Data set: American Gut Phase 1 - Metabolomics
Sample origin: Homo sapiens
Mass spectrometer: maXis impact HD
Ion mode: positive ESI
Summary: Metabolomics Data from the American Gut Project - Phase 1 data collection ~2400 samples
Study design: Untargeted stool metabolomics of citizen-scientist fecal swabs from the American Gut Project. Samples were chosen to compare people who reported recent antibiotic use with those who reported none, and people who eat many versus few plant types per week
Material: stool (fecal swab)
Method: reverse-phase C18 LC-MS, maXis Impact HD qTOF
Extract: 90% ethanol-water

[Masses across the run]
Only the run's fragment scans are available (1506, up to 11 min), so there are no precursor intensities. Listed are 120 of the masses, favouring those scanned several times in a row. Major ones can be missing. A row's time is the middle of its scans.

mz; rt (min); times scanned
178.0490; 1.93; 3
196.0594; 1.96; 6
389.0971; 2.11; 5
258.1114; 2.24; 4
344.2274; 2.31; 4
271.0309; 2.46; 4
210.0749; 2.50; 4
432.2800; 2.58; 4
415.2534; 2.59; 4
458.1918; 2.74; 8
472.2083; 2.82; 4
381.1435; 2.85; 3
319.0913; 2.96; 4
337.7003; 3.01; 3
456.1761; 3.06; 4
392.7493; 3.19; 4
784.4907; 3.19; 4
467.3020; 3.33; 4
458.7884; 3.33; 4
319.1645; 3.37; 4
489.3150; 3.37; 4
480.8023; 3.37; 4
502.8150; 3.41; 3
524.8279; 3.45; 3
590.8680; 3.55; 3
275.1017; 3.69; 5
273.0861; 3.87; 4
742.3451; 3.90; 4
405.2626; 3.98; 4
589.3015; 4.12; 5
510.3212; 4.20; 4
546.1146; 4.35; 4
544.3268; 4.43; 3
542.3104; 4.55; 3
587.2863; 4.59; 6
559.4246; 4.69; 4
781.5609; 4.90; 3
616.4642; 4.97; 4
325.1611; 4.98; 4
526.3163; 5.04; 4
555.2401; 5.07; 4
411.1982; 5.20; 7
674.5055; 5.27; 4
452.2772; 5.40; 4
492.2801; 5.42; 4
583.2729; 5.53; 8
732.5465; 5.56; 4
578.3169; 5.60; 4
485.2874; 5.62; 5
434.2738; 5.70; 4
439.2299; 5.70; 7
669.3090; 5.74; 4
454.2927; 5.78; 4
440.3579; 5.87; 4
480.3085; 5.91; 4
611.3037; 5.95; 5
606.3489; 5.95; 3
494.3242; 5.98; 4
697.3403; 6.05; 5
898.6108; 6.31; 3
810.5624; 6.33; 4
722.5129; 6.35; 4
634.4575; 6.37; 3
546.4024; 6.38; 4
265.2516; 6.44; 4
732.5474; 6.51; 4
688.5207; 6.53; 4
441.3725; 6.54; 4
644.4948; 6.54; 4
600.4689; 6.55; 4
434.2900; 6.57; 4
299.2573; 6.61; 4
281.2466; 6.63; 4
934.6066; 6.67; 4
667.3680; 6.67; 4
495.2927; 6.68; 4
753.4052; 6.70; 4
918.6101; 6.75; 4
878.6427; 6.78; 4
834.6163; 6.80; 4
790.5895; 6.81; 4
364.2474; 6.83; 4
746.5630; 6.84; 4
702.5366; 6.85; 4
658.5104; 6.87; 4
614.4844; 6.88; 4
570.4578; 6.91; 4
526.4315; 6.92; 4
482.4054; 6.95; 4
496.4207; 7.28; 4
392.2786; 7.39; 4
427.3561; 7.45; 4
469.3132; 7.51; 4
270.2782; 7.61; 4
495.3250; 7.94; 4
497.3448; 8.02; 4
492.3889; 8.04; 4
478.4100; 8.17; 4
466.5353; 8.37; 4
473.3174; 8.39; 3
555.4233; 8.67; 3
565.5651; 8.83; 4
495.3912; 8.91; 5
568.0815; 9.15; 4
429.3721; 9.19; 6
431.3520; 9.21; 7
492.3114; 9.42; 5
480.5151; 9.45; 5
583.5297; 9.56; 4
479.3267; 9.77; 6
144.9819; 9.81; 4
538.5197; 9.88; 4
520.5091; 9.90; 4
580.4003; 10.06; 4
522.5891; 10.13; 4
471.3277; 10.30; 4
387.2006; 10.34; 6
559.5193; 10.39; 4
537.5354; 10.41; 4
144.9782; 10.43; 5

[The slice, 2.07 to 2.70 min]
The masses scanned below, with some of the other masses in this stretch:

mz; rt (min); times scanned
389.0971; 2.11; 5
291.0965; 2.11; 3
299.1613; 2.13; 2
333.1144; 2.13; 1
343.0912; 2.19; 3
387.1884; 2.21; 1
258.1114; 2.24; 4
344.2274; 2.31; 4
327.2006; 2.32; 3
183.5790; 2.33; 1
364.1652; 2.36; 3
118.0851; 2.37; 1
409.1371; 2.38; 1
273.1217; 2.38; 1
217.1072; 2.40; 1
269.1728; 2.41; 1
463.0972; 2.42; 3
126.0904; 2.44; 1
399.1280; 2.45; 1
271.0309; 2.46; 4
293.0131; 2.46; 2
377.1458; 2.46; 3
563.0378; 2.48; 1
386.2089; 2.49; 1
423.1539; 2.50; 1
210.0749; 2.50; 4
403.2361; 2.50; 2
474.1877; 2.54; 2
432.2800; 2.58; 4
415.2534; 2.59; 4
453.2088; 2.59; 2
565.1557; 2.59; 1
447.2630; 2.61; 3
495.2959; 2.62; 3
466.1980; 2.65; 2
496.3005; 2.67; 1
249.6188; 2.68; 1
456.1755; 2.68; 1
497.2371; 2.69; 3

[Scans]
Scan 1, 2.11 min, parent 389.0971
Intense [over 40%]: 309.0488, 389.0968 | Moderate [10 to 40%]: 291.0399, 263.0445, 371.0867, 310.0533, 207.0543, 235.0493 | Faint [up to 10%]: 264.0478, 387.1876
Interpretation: Ion C18H17N2O8+, likely [M+H]+ of C18H16N2O8; structure open.
Peaks: 207.0543 C13H7N2O+ | 309.0488 C16H9N2O5+ | 371.0867 C18H15N2O7+ | 389.0968 C18H17N2O8+ (precursor)

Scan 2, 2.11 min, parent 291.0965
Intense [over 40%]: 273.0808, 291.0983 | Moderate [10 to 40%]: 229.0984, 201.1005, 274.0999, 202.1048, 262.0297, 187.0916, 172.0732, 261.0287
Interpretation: Ion formula C14H15N2O5+; adduct and structure open. A better scan would help confirm this. Some main peaks are unassigned, so the spectrum may be mixed.

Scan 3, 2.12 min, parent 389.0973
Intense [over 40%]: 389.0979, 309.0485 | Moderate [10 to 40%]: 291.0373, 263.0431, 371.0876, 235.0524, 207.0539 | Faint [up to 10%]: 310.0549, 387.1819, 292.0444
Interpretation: Ion C18H17N2O8+, likely [M+H]+ of C18H16N2O8; structure open.
Peaks: 207.0539 C13H7N2O+ | 291.0373 C13H9NO7+• | 292.0444 C13H10NO7+ | 309.0485 C16H9N2O5+ | 310.0549 C13H12NO8+ | 371.0876 C18H15N2O7+ | 389.0979 C18H17N2O8+ (precursor)

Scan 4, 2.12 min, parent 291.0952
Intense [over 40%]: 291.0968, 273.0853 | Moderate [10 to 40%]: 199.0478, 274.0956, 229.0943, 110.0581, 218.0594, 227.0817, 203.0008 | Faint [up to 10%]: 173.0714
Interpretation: Mass differences fit H2O to 273.0853.

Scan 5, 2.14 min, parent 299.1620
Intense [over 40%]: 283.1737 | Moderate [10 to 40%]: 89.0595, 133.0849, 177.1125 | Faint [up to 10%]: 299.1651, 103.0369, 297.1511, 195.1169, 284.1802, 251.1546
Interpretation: Best ion formula, uncertain: C19H23O3+. A better scan would help confirm this. Some main peaks are unassigned, so the spectrum may be mixed.

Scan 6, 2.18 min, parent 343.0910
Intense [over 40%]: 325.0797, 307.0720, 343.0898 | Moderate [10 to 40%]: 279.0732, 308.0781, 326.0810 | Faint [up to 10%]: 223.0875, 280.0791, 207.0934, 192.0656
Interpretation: Ion C17H15N2O6+, likely [M+H]+ of C17H14N2O6; structure open.
Peaks: 192.0656 C10H10NO3+ | 223.0875 C14H11N2O+ | 279.0732 C13H13NO6+• | 307.0720 C17H11N2O4+ | 325.0797 C17H13N2O5+ | 343.0898 C17H15N2O6+ (precursor)

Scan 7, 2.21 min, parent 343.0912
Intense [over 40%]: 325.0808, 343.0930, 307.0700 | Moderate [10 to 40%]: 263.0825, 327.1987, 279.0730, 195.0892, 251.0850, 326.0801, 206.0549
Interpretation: Ion C17H15N2O6+, likely [M+H]+ of C17H14N2O6; structure open. A better scan would help confirm this.
Peaks: 263.0825 C16H11N2O2+ | 279.0730 C13H13NO6+• | 307.0700 C17H11N2O4+ | 325.0808 C17H13N2O5+ | 343.0930 C17H15N2O6+ (precursor)

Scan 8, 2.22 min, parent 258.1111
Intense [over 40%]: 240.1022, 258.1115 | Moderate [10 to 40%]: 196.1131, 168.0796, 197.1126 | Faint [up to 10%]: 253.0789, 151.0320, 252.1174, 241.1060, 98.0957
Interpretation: Ion C15H16NO3+, likely [M+H]+ of C15H15NO3; structure open. A better scan would help confirm this.
Peaks: 168.0796 C12H10N+ | 240.1022 C15H14NO2+ | 258.1115 C15H16NO3+ (precursor)

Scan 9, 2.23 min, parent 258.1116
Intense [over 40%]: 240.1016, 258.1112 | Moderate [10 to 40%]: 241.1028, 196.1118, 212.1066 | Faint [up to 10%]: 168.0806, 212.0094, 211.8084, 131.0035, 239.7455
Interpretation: Mass differences fit H2O to 240.1016, CH2O2 to 212.1066. Tentative formulas, best first: C15H16NO3+ 0.94. The first would be C15H15NO3 as [M+H]+. If C15H16NO3+: fragment formulas: 240.1016 C15H14NO2+, 212.1066 C14H14NO+, 196.1118 C14H14N+, 168.0806 C12H10N+.

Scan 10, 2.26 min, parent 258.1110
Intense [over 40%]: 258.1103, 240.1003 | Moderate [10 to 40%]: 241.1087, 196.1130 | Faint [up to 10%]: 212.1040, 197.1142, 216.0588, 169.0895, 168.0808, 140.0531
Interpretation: Best ion formula, uncertain: C13H17NNaO3+. This ion alone may not settle the call.
Peaks: 168.0808 C12H10N+ | 212.1040 C12H15NNaO+ | 240.1003 C13H15NNaO2+ | 258.1103 C13H17NNaO3+ (precursor)

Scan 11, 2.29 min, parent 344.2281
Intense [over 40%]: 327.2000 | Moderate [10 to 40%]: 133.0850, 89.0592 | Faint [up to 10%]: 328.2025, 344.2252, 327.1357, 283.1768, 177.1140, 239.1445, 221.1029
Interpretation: [M+NH4]+ of C14H30O8, probably heptaethylene glycol, OCCOCCOCCOCCOCCOCCOCCO. Class: Organooxygen compounds. A better scan would help confirm this.
Peaks: 89.0592 C4H9O2+ (*CCOCCO) | 133.0850 C6H13O3+ (*CCOCCOCCO) | 327.2000 C14H31O8+ | 344.2252 C14H34NO8+ (precursor)
Structure candidates for C14H30O8 [M+NH4]+, most likely first: 0.89 heptaethylene glycol, OCCOCCOCCOCCOCCOCCOCCO | 0.11 not listed

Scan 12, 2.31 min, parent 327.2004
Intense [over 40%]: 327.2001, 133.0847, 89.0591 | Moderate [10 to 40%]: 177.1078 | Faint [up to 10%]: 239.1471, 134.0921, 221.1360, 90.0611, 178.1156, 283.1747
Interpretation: Comes out with scan 11, and together they fit one molecule, C14H30O8, as [M+NH4]+ there and [M+H]+ here. heptaethylene glycol, OCCOCCOCCOCCOCCOCCOCCO; C14H30O8, [M+H]+. No standard was run. Class: Organooxygen compounds. A better scan would help confirm this.
Peaks: 89.0591 C4H9O2+ (*CCOCCO) | 133.0847 C6H13O3+ (*CCOCCOCCO) | 239.1471 C10H23O6+ (*OCCOCCOCCOCCOCCO) | 283.1747 C12H27O7+ | 327.2001 C14H31O8+ (precursor)
Structure candidates for C14H30O8 [M+H]+, most likely first: 0.92 heptaethylene glycol, OCCOCCOCCOCCOCCOCCOCCO | 0.08 not listed

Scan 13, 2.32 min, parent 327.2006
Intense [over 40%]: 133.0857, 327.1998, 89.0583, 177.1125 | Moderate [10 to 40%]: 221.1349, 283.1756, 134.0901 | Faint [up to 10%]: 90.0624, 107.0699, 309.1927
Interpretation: Appears at about the same time as scan 11, and the two masses fit one molecule, C14H30O8, as [M+NH4]+ there and [M+H]+ here. heptaethylene glycol, OCCOCCOCCOCCOCCOCCOCCO; C14H30O8, [M+H]+. No standard was run. A better scan would help confirm this.
Peaks: 107.0699 C4H11O3+ (*OCCOCCO) | 133.0857 C6H13O3+ (*CCOCCOCCO) | 177.1125 C8H17O4+ (*CCOCCOCCOCCO) | 283.1756 C12H27O7+ | 327.1998 C14H31O8+ (precursor)
Structure candidates for C14H30O8 [M+H]+, most likely first: 0.92 heptaethylene glycol, OCCOCCOCCOCCOCCOCCOCCO | 0.08 not listed

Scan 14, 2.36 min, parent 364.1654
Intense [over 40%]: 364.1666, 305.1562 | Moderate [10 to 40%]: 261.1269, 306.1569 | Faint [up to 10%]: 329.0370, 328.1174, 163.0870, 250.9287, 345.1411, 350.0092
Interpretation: Best ion formula, uncertain: C21H22N3O3+.

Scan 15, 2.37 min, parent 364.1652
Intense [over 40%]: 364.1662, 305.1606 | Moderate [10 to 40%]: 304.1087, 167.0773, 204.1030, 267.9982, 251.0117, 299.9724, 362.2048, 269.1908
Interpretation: Best ion formula, uncertain: C21H22N3O3+. A better scan would help confirm this.

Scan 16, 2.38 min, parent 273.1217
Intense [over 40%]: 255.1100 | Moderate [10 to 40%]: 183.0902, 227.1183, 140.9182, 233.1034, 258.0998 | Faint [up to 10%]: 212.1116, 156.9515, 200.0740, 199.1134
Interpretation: Best ion formula, uncertain: C15H17N2O3+. A better scan would help confirm this.

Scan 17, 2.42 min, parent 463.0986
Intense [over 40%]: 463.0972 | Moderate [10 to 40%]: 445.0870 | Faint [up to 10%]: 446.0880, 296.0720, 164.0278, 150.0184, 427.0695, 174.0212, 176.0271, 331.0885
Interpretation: Mass differences fit H2O to 445.0870. Tentative formulas, best first: C23H17FN4O4P+ 0.25.

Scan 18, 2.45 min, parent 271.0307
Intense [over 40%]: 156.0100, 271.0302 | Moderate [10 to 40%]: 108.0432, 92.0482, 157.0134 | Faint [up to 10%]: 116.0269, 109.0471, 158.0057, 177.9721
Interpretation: Neutral formula C9H10N4O2S2 ([M+H]+); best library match sulfamethizole, SMILES Cc1nnc(NS(=O)(=O)c2ccc(N)cc2)s1. Compound class: Benzene and substituted derivatives.
Peaks: 116.0269 C3H6N3S+ | 156.0100 C4H4N4OS+• | 271.0302 C9H11N4O2S2+ (precursor)

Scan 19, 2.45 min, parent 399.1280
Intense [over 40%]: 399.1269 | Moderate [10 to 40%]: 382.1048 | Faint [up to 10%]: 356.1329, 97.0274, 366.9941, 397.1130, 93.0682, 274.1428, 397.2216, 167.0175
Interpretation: Ion formula C17H20N4NaO6+; adduct and structure open. This ion alone may not settle the call.

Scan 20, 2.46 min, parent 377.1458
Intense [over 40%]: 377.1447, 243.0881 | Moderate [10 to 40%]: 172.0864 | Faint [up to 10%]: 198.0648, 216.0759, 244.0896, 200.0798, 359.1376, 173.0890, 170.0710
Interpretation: Tentative: Riboflavin (C17H20N4O6, [M+H]+), Cc1cc2nc3c(=O)[nH]c(=O)nc-3n(CC(O)C(O)C(O)CO)c2cc1C, or a close isomer.
Peaks: 172.0864 C10H10N3+ | 198.0648 C11H8N3O+ | 243.0881 C12H11N4O2+ | 377.1447 C17H21N4O6+ (precursor)

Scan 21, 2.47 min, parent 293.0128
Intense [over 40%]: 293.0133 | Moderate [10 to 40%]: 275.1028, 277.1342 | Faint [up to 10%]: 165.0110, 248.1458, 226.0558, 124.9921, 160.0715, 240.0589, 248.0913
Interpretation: Comes out with scan 18, and the two masses fit one molecule, C9H10N4O2S2, as [M+H]+ there and [M+Na]+ here. The ion is then C9H10N4NaO2S2+.

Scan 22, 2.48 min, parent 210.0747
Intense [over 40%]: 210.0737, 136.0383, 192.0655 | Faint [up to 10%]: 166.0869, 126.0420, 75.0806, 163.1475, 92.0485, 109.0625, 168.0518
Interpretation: Tentative formulas, best first: C10H12NO4+ 0.92. The first would be C10H11NO4 as [M+H]+. If C10H12NO4+: peaks explained: 192.0655 C10H10NO3+, 166.0869 C9H12NO2+, 136.0383 C7H6NO2+, 92.0485 C6H6N+.

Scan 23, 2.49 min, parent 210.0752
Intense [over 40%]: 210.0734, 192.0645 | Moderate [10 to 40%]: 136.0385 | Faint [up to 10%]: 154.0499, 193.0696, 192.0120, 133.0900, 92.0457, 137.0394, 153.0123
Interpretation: Mass differences fit H2O to 192.0645. Tentative formulas, best first: C10H12NO4+ 0.93. The first would be C10H11NO4 as [M+H]+. If C10H12NO4+: peaks explained: 192.0645 C10H10NO3+, 154.0499 C7H8NO3+, 136.0385 C7H6NO2+.

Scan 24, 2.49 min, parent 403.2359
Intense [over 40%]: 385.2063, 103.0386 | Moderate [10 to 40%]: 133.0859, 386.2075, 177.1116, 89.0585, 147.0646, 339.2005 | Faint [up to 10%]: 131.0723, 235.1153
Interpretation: Likely magnesium adduct ion: MgC14H36N4O6Na+.

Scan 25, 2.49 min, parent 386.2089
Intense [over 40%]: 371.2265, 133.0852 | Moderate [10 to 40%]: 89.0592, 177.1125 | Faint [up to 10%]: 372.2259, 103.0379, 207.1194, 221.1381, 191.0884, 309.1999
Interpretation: Likely magnesium adduct ion: MgC13H34N2O9+. A better scan would help confirm this.

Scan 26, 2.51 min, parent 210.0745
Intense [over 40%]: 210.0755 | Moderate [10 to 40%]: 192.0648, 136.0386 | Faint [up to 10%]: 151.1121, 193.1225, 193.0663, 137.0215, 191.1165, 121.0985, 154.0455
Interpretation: Ion formula C10H12NO4+; adduct and structure open. A better scan would help confirm this.
Peaks: 136.0386 C7H6NO2+ | 192.0648 C10H10NO3+ | 210.0755 C10H12NO4+ (precursor)
Structure candidates for C10H11NO4 [M+H]+, most likely first: 0.14 4-(4-nitrophenyl)butanoic acid, O=C(O)CCCc1ccc([N+](=O)[O-])cc1 | 0.06 2-hydroxy-5-(propanoylamino)benzoic acid, CCC(=O)Nc1ccc(O)c(C(=O)O)c1 | 0.06 5-hydroxy-2-(propanoylamino)benzoic acid, CCC(=O)Nc1ccc(O)cc1C(=O)O | 0.74 not listed

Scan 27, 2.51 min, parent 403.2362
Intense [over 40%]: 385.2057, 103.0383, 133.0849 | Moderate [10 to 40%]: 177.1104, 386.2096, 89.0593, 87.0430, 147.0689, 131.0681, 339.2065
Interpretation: Likely magnesium adduct ion: MgC14H36N4O6Na+.

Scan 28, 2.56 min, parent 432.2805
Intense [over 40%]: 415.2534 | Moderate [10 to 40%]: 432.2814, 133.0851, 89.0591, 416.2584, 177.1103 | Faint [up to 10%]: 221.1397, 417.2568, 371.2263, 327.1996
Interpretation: [M+NH4]+ of C18H38O10, probably Nonaethylene glycol, OCCOCCOCCOCCOCCOCCOCCOCCOCCO. Class: Organooxygen compounds.
Peaks: 89.0591 C4H9O2+ (*CCOCCO) | 133.0851 C6H13O3+ (*CCOCCOCCO) | 415.2534 C18H39O10+ | 432.2814 C18H42NO10+ (precursor)
Structure candidates for C18H38O10 [M+NH4]+, most likely first: 0.87 Nonaethylene glycol, OCCOCCOCCOCCOCCOCCOCCOCCOCCO | 0.13 not listed

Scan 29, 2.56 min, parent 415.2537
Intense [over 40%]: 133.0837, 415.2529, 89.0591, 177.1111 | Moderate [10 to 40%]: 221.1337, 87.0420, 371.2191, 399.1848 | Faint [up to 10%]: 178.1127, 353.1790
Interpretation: Appears at about the same time as scan 28, and together they fit one molecule, C18H38O10, as [M+NH4]+ there and [M+H]+ here. The ion is then C18H39O10+.

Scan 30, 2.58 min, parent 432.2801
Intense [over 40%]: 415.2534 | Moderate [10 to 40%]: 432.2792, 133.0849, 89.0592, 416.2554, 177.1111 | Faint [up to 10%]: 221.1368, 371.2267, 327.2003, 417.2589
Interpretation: [M+NH4]+ of C18H38O10, probably Nonaethylene glycol, OCCOCCOCCOCCOCCOCCOCCOCCOCCO. Class: Organooxygen compounds.
Peaks: 89.0592 C4H9O2+ (*CCOCCO) | 133.0849 C6H13O3+ (*CCOCCOCCO) | 177.1111 C8H17O4+ (*CCOCCOCCOCCO) | 221.1368 C10H21O5+ (*CCOCCOCCOCCOCCO) | 415.2534 C18H39O10+ | 432.2792 C18H42NO10+ (precursor)
Structure candidates for C18H38O10 [M+NH4]+, most likely first: 0.87 Nonaethylene glycol, OCCOCCOCCOCCOCCOCCOCCOCCOCCO | 0.13 not listed

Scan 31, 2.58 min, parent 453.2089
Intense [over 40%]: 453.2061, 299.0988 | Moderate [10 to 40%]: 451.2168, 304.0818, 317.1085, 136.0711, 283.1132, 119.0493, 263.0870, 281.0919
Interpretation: Comes out with scan 28, and together they fit one molecule, C18H38O10, as [M+NH4]+ there and [M+K]+ here. The ion is then C18H38KO10+.

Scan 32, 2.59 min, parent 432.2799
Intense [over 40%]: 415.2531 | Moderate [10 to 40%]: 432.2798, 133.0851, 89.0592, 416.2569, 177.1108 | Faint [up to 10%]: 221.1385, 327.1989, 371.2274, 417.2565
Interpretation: [M+NH4]+ of C18H38O10, probably Nonaethylene glycol, OCCOCCOCCOCCOCCOCCOCCOCCOCCO.
Peaks: 89.0592 C4H9O2+ (*CCOCCO) | 133.0851 C6H13O3+ (*CCOCCOCCO) | 177.1108 C8H17O4+ (*CCOCCOCCOCCO) | 221.1385 C10H21O5+ (*CCOCCOCCOCCOCCO) | 415.2531 C18H39O10+ | 432.2798 C18H42NO10+ (precursor)
Structure candidates for C18H38O10 [M+NH4]+, most likely first: 0.87 Nonaethylene glycol, OCCOCCOCCOCCOCCOCCOCCOCCOCCO | 0.13 not listed

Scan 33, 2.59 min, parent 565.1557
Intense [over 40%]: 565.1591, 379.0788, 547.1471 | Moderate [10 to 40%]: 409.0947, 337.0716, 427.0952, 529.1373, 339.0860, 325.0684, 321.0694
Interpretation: Tentative formulas, best first: C30H26N2NaO8+ 0.10; C27H25N4O10+ 0.10.

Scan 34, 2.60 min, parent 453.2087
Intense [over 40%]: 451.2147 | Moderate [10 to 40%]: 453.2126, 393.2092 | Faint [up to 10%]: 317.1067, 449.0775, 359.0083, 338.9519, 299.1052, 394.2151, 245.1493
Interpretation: Comes out with scan 28, and together they fit one molecule, C18H38O10, as [M+NH4]+ there and [M+K]+ here. So this ion is probably C18H38KO10+.

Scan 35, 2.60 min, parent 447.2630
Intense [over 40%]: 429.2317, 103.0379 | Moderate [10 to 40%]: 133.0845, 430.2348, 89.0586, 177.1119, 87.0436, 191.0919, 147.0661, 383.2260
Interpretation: Low-mass fragments fit 103.0379 C4H7O3+, 89.0586 C4H9O2+, 87.0436 C4H7O2+. Often a marker: 89.0586 (polyethylene glycol unit); isomers are possible.

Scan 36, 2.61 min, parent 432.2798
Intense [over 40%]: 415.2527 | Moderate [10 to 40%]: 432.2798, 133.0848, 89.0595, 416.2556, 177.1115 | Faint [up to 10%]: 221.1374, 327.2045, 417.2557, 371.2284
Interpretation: [M+NH4]+ of C18H38O10, probably Nonaethylene glycol, OCCOCCOCCOCCOCCOCCOCCOCCOCCO. Class: Organooxygen compounds.
Peaks: 89.0595 C4H9O2+ (*CCOCCO) | 133.0848 C6H13O3+ (*CCOCCOCCO) | 177.1115 C8H17O4+ (*CCOCCOCCOCCO) | 221.1374 C10H21O5+ (*CCOCCOCCOCCOCCO) | 415.2527 C18H39O10+ | 432.2798 C18H42NO10+ (precursor)
Structure candidates for C18H38O10 [M+NH4]+, most likely first: 0.87 Nonaethylene glycol, OCCOCCOCCOCCOCCOCCOCCOCCOCCO | 0.13 not listed

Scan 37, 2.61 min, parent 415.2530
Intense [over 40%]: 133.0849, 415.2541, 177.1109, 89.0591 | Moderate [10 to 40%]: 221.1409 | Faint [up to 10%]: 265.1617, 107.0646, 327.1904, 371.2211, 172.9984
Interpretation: Elutes with scan 28, and the two masses fit one molecule, C18H38O10, as [M+NH4]+ there and [M+H]+ here. [M+H]+ of C18H38O10, probably Nonaethylene glycol, OCCOCCOCCOCCOCCOCCOCCOCCOCCO. Class: Organooxygen compounds.
Peaks: 89.0591 C4H9O2+ (*CCOCCO) | 133.0849 C6H13O3+ (*CCOCCOCCO) | 177.1109 C8H17O4+ (*CCOCCOCCOCCO) | 415.2541 C18H39O10+ (precursor)
Structure candidates for C18H38O10 [M+H]+, most likely first: 0.82 Nonaethylene glycol, OCCOCCOCCOCCOCCOCCOCCOCCOCCO | 0.18 not listed

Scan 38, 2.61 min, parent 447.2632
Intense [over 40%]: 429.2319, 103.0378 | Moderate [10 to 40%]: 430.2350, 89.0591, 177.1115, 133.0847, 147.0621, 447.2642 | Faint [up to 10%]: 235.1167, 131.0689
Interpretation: Low-mass fragments fit 103.0378 C4H7O3+, 89.0591 C4H9O2+. Often a marker: 89.0591 (polyethylene glycol unit); isomers are possible.

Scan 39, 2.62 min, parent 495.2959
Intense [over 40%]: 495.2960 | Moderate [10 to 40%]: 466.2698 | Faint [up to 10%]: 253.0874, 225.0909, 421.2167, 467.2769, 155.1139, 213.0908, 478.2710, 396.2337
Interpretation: Tentative formulas, best first: C28H39N4O4+ 0.43.

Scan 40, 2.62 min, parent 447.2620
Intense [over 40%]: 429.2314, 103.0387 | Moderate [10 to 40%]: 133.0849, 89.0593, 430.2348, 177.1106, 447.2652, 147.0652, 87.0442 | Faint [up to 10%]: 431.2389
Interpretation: Low-mass fragments fit 103.0387 C4H7O3+, 89.0593 C4H9O2+, 87.0442 C4H7O2+. Often a marker: 89.0593 (polyethylene glycol unit); isomers are possible.

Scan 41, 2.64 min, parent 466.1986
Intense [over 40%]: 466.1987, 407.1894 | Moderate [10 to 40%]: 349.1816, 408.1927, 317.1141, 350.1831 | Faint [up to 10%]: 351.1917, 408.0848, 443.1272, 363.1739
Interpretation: Unassigned.

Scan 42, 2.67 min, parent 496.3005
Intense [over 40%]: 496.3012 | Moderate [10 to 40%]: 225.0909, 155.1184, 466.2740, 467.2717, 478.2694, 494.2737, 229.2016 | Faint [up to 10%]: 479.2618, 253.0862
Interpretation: Low-mass fragments fit 155.1184 C8H15N2O+.

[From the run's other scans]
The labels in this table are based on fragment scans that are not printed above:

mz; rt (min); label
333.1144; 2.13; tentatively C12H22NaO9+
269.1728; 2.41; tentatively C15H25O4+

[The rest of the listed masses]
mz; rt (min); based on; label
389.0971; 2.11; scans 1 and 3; probably C18H16N2O8 [M+H]+
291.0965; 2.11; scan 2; probably C14H15N2O5+ (the spectrum may be mixed)
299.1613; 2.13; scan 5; tentatively C19H23O3+ (the spectrum may be mixed)
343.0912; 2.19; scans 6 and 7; probably C17H14N2O6 [M+H]+
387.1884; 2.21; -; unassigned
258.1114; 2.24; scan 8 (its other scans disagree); probably C15H15NO3 [M+H]+
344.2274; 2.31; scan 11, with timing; probably [M+NH4]+ of the molecule that gives 327.2006 (likely heptaethylene glycol), usually a lab contaminant
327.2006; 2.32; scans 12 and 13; likely heptaethylene glycol, C14H30O8 [M+H]+, usually a lab contaminant
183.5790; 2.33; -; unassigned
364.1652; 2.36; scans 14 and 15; tentatively C21H22N3O3+
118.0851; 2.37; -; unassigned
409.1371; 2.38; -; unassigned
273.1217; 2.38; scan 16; tentatively C15H17N2O3+
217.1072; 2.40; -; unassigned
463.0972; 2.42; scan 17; unassigned
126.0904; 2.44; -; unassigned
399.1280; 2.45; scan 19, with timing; probably [M+Na]+ of the molecule that gives 377.1458 (tentatively Riboflavin or an isomer)
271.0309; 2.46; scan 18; putatively sulfamethizole, C9H10N4O2S2 [M+H]+, often an added standard
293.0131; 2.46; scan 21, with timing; probably [M+Na]+ of the molecule that gives 271.0309 (putatively sulfamethizole), often an added standard
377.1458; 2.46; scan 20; tentatively Riboflavin or an isomer, C17H20N4O6 [M+H]+
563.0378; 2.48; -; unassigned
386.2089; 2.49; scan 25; probably a magnesium adduct ion
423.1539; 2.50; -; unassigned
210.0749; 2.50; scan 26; probably C10H12NO4+
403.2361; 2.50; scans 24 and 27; probably a magnesium adduct ion
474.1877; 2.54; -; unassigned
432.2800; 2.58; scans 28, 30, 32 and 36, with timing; probably [M+NH4]+ of the molecule that gives 415.2534 (likely Nonaethylene glycol), usually a lab contaminant
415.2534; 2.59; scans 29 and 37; likely Nonaethylene glycol, C18H38O10 [M+H]+, usually a lab contaminant
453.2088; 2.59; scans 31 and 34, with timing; probably [M+K]+ of the molecule that gives 415.2534 (likely Nonaethylene glycol), usually a lab contaminant
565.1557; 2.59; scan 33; unassigned
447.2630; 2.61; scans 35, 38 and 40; unassigned
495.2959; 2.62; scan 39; unassigned
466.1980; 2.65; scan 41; unassigned
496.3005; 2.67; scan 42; unassigned
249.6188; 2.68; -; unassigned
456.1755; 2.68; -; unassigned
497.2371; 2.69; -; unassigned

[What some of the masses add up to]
- At 2.32 min, 2 masses probably come from one molecule, likely heptaethylene glycol (C14H30O8), usually a lab contaminant: 327.2006 [M+H]+ and 344.2274 [M+NH4]+.
- At 2.46 min, 2 masses probably come from one molecule, putatively sulfamethizole (C9H10N4O2S2), often an added standard: 271.0309 [M+H]+ and 293.0131 [M+Na]+.
- At 2.46 min, 2 masses probably come from one molecule, tentatively Riboflavin or an isomer (C17H20N4O6): 377.1458 [M+H]+ and 399.1280 [M+Na]+.
- At 2.59 min, 3 masses probably come from one molecule, likely Nonaethylene glycol (C18H38O10), usually a lab contaminant: 415.2534 [M+H]+, 432.2800 [M+NH4]+ and 453.2088 [M+K]+.